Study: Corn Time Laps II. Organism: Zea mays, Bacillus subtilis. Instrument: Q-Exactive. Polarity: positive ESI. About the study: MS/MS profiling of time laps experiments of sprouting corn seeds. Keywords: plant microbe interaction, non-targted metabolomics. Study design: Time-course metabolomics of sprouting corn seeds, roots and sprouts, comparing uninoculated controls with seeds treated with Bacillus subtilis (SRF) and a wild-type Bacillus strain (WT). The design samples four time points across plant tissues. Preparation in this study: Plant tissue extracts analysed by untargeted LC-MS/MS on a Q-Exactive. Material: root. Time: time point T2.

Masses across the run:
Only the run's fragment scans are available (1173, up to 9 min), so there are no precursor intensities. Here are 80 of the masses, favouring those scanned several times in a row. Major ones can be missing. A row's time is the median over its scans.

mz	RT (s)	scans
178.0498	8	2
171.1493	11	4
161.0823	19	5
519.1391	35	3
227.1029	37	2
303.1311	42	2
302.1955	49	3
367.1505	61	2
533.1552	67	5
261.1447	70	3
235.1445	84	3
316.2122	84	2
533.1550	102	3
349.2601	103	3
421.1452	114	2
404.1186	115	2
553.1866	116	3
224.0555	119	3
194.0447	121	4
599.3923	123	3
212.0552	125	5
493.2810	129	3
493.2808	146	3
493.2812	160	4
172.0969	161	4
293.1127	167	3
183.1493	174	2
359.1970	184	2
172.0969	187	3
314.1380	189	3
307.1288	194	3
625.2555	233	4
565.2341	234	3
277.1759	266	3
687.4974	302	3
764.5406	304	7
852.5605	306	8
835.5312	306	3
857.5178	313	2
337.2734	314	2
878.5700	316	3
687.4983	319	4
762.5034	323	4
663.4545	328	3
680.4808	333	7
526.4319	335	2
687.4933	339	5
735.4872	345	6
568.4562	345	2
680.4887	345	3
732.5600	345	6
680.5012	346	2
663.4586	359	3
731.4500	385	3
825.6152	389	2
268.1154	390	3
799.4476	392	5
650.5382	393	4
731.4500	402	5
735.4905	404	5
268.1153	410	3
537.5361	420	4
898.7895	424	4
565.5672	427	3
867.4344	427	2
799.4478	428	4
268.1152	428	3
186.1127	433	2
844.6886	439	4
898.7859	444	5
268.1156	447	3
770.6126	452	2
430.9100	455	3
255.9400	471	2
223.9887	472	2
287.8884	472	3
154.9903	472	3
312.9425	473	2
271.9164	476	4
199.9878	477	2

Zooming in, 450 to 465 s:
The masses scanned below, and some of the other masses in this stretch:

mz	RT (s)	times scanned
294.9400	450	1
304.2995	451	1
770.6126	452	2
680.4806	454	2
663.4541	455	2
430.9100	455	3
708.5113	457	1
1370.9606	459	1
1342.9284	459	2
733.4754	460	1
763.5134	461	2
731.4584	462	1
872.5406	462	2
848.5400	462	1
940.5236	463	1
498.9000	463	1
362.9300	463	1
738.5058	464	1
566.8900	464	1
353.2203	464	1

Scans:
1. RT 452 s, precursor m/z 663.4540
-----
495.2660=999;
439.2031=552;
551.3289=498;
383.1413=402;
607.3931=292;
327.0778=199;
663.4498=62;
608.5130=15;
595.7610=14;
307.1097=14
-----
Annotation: Tris(2,4-di-tert-butylphenyl)phosphate, C42H63O4P, [M+H]+, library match (level 2). SMILES CC(C)(C)c1ccc(OP(=O)(Oc2ccc(C(C)(C)C)cc2C(C)(C)C)Oc2ccc(C(C)(C)C)cc2C(C)(C)C)c(C(C)(C)C)c1. (Organic acids and derivatives / Organic phosphoric acids and derivatives).
Assigned peaks:
  663.4498 C42H64O4P+ precursor
  607.3931 C38H56O4P+ (C4H8 lost)
  551.3289 C34H48O4P+
  495.2660 C30H40O4P+
  439.2031 C26H32O4P+
  383.1413 C22H24O4P+

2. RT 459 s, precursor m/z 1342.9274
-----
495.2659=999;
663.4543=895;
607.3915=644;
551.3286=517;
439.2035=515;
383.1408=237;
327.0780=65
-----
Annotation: Comes out with scan 1, and the two masses fit one molecule, C42H63O4P, as [M+H]+ there and [2M+NH4]+ here. The ion is then C84H130NO8P2+.

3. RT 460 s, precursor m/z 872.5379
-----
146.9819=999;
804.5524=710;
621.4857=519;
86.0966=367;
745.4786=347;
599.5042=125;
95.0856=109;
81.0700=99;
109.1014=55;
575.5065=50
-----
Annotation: By mass alone: 109.1014 C8H13+, 95.0856 C7H11+, 86.0966 C5H12N+, 81.0700 C6H9+.

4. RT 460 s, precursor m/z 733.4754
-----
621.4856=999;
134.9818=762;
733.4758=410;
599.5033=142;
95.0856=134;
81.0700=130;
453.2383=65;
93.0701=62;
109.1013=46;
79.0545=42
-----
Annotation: Best ion formula, uncertain: C40H71NaO8P+. (p = 0.76). Likely class: Glycerophospholipids.
Assigned peaks:
  733.4758 C40H71NaO8P+ precursor
  134.9818 CH5NaO4P+
  109.1013 C8H13+
  95.0856 C7H11+
  93.0701 C7H9+
  81.0700 C6H9+
  79.0545 C6H7+

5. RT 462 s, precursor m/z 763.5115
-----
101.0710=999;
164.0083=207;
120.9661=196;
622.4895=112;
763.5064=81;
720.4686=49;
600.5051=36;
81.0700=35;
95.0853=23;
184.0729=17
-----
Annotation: Best ion formula, uncertain: C41H74NNaO8P+. The selected precursor is its M+1 isotope peak.

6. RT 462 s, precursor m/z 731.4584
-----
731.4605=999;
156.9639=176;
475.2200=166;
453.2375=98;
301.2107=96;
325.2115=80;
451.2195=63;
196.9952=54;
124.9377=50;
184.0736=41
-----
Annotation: Best ion formula, uncertain: C40H69NaO8P+. A better scan would help confirm this.

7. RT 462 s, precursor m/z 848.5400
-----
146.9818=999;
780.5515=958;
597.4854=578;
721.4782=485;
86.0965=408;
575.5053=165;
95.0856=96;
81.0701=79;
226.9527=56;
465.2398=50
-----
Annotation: By mass alone: 95.0856 C7H11+, 86.0965 C5H12N+, 81.0701 C6H9+. Possible markers: 86.0965 (leucine or isoleucine immonium).

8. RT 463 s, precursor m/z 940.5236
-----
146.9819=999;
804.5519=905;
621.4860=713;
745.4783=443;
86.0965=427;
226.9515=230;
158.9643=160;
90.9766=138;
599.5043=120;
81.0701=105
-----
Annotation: By mass alone: 86.0965 C5H12N+, 81.0701 C6H9+. Possible markers: 86.0965 (leucine or isoleucine immonium).

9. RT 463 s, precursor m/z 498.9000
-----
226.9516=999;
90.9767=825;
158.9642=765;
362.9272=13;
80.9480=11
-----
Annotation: Likely salt cluster ion. (p = 0.96)

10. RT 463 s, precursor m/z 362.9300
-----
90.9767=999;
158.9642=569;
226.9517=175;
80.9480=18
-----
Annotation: Likely salt cluster ion. (p = 0.97)

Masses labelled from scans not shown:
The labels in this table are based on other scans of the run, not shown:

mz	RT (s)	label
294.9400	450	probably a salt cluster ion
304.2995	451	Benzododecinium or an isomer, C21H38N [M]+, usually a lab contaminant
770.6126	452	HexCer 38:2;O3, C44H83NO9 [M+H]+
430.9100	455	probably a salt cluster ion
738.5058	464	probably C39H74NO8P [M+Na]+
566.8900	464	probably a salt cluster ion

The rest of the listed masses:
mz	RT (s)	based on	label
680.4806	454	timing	probably [M+NH4]+ of the molecule that gives 663.4541 (putatively Tris(2,4-di-tert-butylphenyl)phosphate), usually a lab contaminant
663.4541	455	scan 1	putatively Tris(2,4-di-tert-butylphenyl)phosphate, C42H63O4P [M+H]+, usually a lab contaminant
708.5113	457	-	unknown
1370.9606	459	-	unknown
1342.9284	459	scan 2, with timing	probably [2M+NH4]+ of the molecule that gives 663.4541 (putatively Tris(2,4-di-tert-butylphenyl)phosphate), usually a lab contaminant
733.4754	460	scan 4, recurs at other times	tentatively C40H71NaO8P+ (perhaps background, or a peak's tail)
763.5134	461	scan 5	perhaps an isotope peak of C41H74NNaO8P+
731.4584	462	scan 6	tentatively C40H69NaO8P+
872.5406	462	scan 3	unknown
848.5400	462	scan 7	unknown
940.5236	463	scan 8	unknown
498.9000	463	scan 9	probably a salt cluster ion
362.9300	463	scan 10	probably a salt cluster ion
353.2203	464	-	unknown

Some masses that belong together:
- At 455 s, 3 masses probably come from one molecule, putatively Tris(2,4-di-tert-butylphenyl)phosphate (C42H63O4P), usually a lab contaminant: 663.4541 [M+H]+, 680.4806 [M+NH4]+ and 1342.9284 [2M+NH4]+.